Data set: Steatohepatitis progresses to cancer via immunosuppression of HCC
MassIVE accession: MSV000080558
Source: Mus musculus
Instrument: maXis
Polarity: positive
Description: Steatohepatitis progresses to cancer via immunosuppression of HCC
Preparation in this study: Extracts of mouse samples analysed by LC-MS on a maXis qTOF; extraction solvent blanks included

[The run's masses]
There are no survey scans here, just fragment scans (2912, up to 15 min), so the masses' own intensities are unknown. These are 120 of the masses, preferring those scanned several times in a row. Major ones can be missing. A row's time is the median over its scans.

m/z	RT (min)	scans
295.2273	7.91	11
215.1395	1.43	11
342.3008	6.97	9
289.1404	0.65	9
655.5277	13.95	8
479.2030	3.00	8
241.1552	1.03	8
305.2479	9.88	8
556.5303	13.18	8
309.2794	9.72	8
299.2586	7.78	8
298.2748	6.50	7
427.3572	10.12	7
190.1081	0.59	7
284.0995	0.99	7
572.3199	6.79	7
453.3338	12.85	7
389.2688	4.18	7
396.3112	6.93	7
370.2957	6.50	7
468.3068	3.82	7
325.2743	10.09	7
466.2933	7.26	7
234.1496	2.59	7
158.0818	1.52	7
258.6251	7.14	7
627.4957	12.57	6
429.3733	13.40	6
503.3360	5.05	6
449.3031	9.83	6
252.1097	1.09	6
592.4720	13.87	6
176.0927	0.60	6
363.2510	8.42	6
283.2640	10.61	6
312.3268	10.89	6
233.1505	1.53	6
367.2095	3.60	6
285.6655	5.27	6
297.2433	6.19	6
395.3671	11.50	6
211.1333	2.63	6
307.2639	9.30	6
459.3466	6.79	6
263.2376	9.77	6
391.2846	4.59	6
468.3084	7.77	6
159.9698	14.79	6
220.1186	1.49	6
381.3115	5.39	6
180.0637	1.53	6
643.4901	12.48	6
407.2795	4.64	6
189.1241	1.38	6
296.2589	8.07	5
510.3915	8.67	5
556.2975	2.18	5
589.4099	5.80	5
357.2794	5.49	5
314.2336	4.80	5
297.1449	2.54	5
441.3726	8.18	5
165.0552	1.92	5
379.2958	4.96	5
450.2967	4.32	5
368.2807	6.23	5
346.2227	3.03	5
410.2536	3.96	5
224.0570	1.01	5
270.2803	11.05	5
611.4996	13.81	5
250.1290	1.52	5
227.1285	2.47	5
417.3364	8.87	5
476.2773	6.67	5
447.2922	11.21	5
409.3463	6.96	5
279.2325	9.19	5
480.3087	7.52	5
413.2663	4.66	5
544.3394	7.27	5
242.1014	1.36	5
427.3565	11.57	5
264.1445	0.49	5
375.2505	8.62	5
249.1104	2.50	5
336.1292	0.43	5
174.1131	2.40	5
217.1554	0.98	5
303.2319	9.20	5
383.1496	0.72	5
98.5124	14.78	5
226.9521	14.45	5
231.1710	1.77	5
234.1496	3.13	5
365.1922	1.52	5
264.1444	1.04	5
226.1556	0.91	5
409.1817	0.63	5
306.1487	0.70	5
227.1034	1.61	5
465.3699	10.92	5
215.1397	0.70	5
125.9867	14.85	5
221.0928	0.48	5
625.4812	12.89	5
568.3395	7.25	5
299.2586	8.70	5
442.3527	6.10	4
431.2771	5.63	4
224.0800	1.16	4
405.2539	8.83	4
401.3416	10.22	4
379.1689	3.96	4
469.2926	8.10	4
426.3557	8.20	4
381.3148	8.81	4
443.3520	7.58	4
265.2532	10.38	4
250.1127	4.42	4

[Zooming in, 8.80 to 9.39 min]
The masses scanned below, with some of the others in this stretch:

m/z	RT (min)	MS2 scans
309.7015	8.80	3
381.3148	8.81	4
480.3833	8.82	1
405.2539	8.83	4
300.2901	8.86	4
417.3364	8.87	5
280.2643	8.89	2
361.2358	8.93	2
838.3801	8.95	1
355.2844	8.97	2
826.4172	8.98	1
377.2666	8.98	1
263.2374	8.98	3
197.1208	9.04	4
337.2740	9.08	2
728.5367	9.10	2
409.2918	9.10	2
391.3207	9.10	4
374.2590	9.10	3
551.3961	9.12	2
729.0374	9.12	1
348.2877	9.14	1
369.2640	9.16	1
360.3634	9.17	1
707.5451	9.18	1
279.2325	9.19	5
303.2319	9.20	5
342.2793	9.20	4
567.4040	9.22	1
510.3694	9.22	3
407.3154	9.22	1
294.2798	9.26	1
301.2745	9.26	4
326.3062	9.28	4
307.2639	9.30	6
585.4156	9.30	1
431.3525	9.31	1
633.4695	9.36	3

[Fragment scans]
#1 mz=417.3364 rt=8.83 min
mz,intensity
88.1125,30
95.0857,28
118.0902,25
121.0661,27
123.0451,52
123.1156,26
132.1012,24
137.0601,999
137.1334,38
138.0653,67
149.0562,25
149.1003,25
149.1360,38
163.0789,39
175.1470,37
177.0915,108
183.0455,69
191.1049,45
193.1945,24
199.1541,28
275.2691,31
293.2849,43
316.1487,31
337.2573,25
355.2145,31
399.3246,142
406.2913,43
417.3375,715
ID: Ion formula C27H45O3+; adduct and structure open. Confidence 0.99.
Annotated peaks:
- 417.3375 precursor
- 399.3246 C27H43O2+ (H2O lost)
- 293.2849 C20H37O+
- 177.0915 C11H13O2+
- 137.0601 C8H9O2+
- 123.0451 C7H7O2+

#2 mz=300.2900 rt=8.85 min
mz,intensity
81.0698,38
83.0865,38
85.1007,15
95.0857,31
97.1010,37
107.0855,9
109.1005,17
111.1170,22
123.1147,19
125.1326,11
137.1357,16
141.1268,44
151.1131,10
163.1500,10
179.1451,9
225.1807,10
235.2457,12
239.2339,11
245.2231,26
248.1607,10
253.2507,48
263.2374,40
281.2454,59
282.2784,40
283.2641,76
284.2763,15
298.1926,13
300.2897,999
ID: Ion formula C18H38NO2+; adduct and structure open. Confidence 1.00.
Annotated peaks:
- 300.2897 precursor
- 283.2641 C18H35O2+ (NH3 lost)
- 282.2784 C18H36NO+ (H2O lost)
- 151.1131 C10H15O+
- 141.1268 C9H17O+
- 125.1326 C9H17+
- 111.1170 C8H15+
- 109.1005 C8H13+
- 107.0855 C8H11+
- 97.1010 C7H13+
- 95.0857 C7H11+
- 85.1007 C6H13+
- 83.0865 C6H11+
- 81.0698 C6H9+

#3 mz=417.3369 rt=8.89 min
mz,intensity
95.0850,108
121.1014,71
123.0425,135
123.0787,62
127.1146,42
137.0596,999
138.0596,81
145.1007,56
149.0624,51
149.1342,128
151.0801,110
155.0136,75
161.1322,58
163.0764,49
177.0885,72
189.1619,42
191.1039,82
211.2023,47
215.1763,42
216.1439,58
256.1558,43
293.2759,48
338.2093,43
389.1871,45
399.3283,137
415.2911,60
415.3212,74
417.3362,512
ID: Ion formula C27H45O3+; adduct and structure open. Confidence 0.98.
Annotated peaks:
- 417.3362 precursor
- 399.3283 C27H43O2+ (H2O lost)
- 163.0764 C10H11O2+
- 161.1322 C12H17+
- 145.1007 C11H13+
- 137.0596 C8H9O2+
- 121.1014 C9H13+
- 95.0850 C7H11+

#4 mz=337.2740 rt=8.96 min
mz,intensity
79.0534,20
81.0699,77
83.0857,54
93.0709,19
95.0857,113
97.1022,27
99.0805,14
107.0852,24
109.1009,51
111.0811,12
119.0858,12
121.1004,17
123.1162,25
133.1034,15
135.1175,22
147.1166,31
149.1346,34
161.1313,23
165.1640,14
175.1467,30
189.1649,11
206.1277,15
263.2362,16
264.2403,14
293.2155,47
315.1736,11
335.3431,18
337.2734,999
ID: Ion formula C21H37O3+; adduct and structure open. Confidence 1.00.
Annotated peaks:
- 337.2734 precursor
- 263.2362 C18H31O+ (C3H6O2 lost)
- 189.1649 C14H21+
- 165.1640 C12H21+
- 147.1166 C11H15+
- 135.1175 C10H15+
- 123.1162 C9H15+
- 121.1004 C9H13+
- 119.0858 C9H11+
- 111.0811 C7H11O+
- 109.1009 C8H13+
- 107.0852 C8H11+
- 99.0805 C6H11O+
- 97.1022 C7H13+
- 95.0857 C7H11+
- 93.0709 C7H9+
- 83.0857 C6H11+
- 81.0699 C6H9+
- 79.0534 C6H7+

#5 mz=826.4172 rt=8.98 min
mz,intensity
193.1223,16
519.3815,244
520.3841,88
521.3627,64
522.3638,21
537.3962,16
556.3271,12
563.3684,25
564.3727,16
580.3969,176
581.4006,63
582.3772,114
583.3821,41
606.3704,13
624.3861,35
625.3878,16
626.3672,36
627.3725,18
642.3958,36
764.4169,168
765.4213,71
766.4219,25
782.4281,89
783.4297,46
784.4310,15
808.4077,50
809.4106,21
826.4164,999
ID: Precursor loses H2O to 808.4077, CO2 to 782.4281.

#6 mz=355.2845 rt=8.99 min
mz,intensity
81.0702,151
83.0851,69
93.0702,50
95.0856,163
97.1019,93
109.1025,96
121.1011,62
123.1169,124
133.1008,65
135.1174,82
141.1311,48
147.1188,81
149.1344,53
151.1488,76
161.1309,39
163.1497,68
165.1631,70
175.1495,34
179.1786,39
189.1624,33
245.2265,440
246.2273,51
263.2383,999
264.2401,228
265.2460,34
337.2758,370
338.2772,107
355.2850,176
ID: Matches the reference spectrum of MG 18:2: C21H38O4, ion [M+H]+. Belongs to monoacylglycerol.
Annotated peaks:
- 355.2850 precursor
- 337.2758 C21H37O3+ (H2O lost)
- 263.2383 C18H31O+ (C3H8O3 lost)
- 245.2265 C18H29+
- 179.1786 C13H23+
- 175.1495 C13H19+
- 165.1631 C12H21+
- 151.1488 C11H19+
- 135.1174 C10H15+
- 133.1008 C10H13+
- 123.1169 C9H15+
- 121.1011 C9H13+
- 109.1025 C8H13+
- 97.1019 C7H13+
- 95.0856 C7H11+
- 93.0702 C7H9+
- 83.0851 C6H11+
- 81.0702 C6H9+

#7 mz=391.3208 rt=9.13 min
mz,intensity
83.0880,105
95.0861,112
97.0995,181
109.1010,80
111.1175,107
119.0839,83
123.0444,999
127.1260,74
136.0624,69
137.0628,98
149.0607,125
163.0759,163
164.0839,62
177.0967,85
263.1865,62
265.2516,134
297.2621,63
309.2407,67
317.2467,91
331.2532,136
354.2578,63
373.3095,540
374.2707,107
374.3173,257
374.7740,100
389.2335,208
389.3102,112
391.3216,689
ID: Ion formula C25H43O3+; adduct and structure open. Confidence 0.98.
Annotated peaks:
- 391.3216 precursor
- 374.3173 C25H42O2+•
- 373.3095 C25H41O2+ (H2O lost)
- 317.2467 C21H33O2+ (C4H10O lost)
- 309.2407 C19H33O3+ (C6H10 lost)
- 265.2516 C18H33O+
- 163.0759 C10H11O2+
- 149.0607 C9H9O2+
- 123.0444 C7H7O2+
- 111.1175 C8H15+
- 109.1010 C8H13+
- 95.0861 C7H11+

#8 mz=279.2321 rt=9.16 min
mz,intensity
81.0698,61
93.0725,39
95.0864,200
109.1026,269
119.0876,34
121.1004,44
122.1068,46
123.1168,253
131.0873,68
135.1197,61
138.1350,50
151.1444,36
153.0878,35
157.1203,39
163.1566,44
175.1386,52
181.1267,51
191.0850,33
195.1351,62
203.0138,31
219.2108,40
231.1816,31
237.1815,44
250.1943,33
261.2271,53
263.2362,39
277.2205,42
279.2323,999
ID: Ion formula C18H31O2+; adduct and structure open.

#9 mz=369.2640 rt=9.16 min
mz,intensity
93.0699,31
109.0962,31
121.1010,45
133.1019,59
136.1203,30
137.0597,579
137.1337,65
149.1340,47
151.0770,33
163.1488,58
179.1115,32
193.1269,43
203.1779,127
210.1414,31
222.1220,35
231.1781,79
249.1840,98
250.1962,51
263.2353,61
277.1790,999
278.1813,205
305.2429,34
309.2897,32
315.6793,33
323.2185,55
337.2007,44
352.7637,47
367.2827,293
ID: Tentative composition C21H37O5+. Much of the strong signal is not assigned to this ion.

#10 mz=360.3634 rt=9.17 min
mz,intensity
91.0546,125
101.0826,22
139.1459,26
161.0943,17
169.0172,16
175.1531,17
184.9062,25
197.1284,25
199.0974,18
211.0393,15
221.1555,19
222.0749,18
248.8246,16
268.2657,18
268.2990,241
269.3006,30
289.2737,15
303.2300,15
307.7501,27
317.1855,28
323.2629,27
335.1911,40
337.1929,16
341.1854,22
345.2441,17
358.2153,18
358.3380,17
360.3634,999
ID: [M]+ of C25H46N; a weak lead is Cetalkonium, CCCCCCCCCCCCCCCC[N+](C)(C)Cc1ccccc1 or something close to it. Confidence 0.61. Class: Benzene and substituted derivatives.
Annotated peaks:
- 360.3634 precursor
- 268.2990 C18H38N+ (C7H8 lost)
- 91.0546 C7H7+

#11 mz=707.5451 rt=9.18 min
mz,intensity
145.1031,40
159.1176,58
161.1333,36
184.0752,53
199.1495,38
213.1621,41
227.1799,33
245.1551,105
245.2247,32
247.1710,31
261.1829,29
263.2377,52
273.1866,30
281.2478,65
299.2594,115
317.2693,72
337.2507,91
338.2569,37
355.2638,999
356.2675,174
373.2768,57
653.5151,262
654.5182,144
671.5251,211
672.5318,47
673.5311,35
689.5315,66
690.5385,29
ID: Tentative composition C42H75O8+. Confidence 0.76.
Annotated peaks:
- 689.5315 C42H73O7+ (H2O lost)
- 671.5251 C42H71O6+ (2 H2O lost)
- 654.5182 C42H70O5+•
- 653.5151 C42H69O5+ (3 H2O lost)
- 373.2768 C24H37O3+
- 355.2638 C24H35O2+
- 337.2507 C24H33O+
- 317.2693 C18H37O4+
- 299.2594 C18H35O3+
- 281.2478 C18H33O2+
- 263.2377 C18H31O+
- 245.1551 C16H21O2+
- 159.1176 C12H15+

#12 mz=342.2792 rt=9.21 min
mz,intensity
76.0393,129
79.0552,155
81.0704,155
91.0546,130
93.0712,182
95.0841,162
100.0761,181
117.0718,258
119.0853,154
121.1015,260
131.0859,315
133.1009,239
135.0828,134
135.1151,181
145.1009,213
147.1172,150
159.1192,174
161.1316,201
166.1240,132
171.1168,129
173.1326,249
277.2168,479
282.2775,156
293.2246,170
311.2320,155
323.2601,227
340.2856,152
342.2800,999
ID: Tentative composition C23H36NO+. Confidence 0.51.
Annotated peaks:
- 342.2800 precursor
- 323.2601 C23H33N+•
- 293.2246 C22H29+
- 173.1326 C13H17+
- 171.1168 C13H15+
- 166.1240 C10H16NO+
- 161.1316 C12H17+
- 147.1172 C11H15+
- 145.1009 C11H13+
- 133.1009 C10H13+
- 131.0859 C10H11+
- 121.1015 C9H13+
- 119.0853 C9H11+
- 100.0761 C5H10NO+
- 93.0712 C7H9+
- 91.0546 C7H7+
- 81.0704 C6H9+
- 79.0552 C6H7+

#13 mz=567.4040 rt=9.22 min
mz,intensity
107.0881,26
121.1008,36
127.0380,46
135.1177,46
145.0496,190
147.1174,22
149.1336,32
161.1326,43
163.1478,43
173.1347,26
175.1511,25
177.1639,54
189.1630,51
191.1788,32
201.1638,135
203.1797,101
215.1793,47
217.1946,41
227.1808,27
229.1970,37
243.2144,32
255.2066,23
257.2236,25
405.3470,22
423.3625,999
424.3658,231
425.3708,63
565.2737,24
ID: Tentative composition C36H55O5+. Confidence 0.88. Class: Prenol lipids.
Structure candidates for C36H56O6 [M+H-H2O]+, most likely first:
- 14% CC1=C(O)C(=O)CC(OC2CC(C)(C)CC3C4=CCC5C6(C)CCC(O)C(C)(CO)C6CCC5(C)C4(C)CCC23C)O1
- 86% something else
Annotated peaks:
- 423.3625 C30H47O+
- 217.1946 C16H25+
- 215.1793 C16H23+
- 203.1797 C15H23+
- 201.1638 C15H21+
- 189.1630 C14H21+
- 177.1639 C13H21+
- 163.1478 C12H19+
- 161.1326 C12H17+
- 145.0496 C6H9O4+
- 135.1177 C10H15+
- 127.0380 C6H7O3+

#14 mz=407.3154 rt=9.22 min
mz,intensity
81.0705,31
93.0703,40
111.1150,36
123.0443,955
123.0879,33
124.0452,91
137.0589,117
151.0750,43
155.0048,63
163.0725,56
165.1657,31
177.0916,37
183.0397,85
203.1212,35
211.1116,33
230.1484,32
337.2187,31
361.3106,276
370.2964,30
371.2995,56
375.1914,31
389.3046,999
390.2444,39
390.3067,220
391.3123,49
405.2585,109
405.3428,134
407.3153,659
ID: Ion C25H43O4+, likely [M+H]+ of C25H42O4; structure open. Confidence 0.95.
Structure candidates for C25H42O4 [M+H]+, most likely first:
- 10% O=C(O)CCCCCCCCCCCCCCCCCCc1cc(O)cc(O)c1 (in silico)
- 90% something else
Annotated peaks:
- 407.3153 precursor
- 389.3046 C25H41O3+ (H2O lost)
- 361.3106 C24H41O2+ (CH2O2 lost)
- 151.0750 C9H11O2+
- 137.0589 C8H9O2+
- 123.0443 C7H7O2+
- 93.0703 C7H9+

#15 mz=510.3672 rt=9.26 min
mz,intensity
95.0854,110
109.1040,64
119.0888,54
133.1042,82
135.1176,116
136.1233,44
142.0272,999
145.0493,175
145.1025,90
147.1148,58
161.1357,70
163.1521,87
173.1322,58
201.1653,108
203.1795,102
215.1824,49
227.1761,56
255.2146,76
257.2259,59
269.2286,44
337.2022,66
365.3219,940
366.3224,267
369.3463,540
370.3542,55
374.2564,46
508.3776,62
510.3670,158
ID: Tentative composition C29H53NO4P+. This scan alone may not settle the call. Confidence 0.82.
Annotated peaks:
- 510.3670 precursor
- 365.3219 C27H41+
- 269.2286 C20H29+
- 257.2259 C19H29+
- 203.1795 C15H23+
- 201.1653 C15H21+
- 173.1322 C13H17+
- 145.1025 C11H13+
- 142.0272 C2H9NO4P+
- 135.1176 C10H15+
- 95.0854 C7H11+

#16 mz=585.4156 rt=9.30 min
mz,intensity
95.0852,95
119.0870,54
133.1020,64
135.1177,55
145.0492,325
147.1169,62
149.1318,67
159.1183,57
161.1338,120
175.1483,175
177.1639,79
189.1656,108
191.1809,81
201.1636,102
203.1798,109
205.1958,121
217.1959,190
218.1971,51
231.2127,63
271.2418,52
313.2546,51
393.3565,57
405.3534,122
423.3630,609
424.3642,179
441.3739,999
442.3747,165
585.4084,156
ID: Tentative composition C36H57O6+. Confidence 0.86.
Annotated peaks:
- 441.3739 C30H49O2+
- 423.3630 C30H47O+
- 405.3534 C30H45+
- 313.2546 C22H33O+
- 271.2418 C20H31+
- 231.2127 C17H27+
- 217.1959 C16H25+
- 205.1958 C15H25+
- 203.1798 C15H23+
- 201.1636 C15H21+
- 191.1809 C14H23+
- 177.1639 C13H21+
- 175.1483 C13H19+
- 161.1338 C12H17+
- 159.1183 C12H15+
- 149.1318 C11H17+
- 147.1169 C11H15+
- 145.0492 C6H9O4+
- 135.1177 C10H15+
- 133.1020 C10H13+
- 95.0852 C7H11+

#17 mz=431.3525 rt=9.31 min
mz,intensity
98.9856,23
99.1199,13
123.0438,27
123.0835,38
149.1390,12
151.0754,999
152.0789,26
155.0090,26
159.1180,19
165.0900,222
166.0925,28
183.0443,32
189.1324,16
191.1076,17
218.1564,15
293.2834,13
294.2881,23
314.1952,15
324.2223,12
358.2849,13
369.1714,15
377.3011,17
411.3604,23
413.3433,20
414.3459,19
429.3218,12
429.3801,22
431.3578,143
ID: Ion C28H47O3+, likely [M+H]+ of C28H46O3; structure open. Confidence 0.79. Class: Prenol lipids. This scan alone may not settle the call.
Structure candidates for C28H46O3 [M+H]+, most likely first:
- 7% Cc1c(O)cc2c(c1C)OC(C)(C(=O)CCC(C)CCCC(C)CCCC(C)C)CC2 (in silico)
- 4% Cc1c(O)cc2c(c1C)OC(C)(CCCC(C)CCCC(C)CCCC(C)C)CC2=O
- 89% something else
Annotated peaks:
- 165.0900 C10H13O2+
- 151.0754 C9H11O2+

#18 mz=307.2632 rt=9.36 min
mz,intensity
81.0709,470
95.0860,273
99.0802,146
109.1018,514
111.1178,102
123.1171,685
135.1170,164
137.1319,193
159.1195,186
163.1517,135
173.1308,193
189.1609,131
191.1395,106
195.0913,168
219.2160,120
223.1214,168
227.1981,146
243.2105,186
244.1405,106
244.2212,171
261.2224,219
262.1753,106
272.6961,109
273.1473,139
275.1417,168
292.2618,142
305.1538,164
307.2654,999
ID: A weak lead: FA 18:3 ethyl ester, C20H34O2, [M+H]+.

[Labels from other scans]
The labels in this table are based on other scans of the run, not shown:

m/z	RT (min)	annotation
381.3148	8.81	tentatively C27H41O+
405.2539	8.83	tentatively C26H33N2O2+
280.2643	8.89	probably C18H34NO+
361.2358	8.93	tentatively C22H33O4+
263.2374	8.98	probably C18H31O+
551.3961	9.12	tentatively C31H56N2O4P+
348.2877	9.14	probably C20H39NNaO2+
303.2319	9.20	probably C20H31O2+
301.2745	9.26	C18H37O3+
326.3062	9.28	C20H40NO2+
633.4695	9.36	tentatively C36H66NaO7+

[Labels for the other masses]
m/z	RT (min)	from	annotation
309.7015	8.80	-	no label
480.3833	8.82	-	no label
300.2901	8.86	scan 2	C18H38NO2+
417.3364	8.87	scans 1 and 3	C27H45O3+
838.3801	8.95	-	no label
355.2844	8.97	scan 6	putatively MG 18:2, C21H38O4 [M+H]+
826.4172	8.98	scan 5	no label
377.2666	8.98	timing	probably [M+Na]+ of the molecule that gives 355.2844 (putatively MG 18:2)
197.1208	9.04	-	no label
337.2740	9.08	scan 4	C21H37O3+
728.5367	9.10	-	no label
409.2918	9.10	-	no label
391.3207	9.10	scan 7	C25H43O3+
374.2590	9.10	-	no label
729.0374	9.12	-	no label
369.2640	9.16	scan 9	tentatively C21H37O5+ (the spectrum may be mixed)
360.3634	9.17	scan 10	tentatively Cetalkonium or an isomer, C25H46N [M]+, usually a lab contaminant
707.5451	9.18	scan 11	tentatively C42H75O8+
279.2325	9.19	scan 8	probably C18H31O2+
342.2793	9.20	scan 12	tentatively C23H36NO+
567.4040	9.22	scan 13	tentatively C36H55O5+
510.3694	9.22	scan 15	tentatively C29H53NO4P+
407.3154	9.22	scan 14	probably C25H42O4 [M+H]+
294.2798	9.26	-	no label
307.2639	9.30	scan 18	tentatively FA 18:3 ethyl ester, C20H34O2 [M+H]+
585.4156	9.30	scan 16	tentatively C36H57O6+
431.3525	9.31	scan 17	probably C28H46O3 [M+H]+

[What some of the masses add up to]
- At 8.97 min, 2 masses probably come from one molecule, putatively MG 18:2 (C21H38O4): 355.2844 [M+H]+ and 377.2666 [M+Na]+.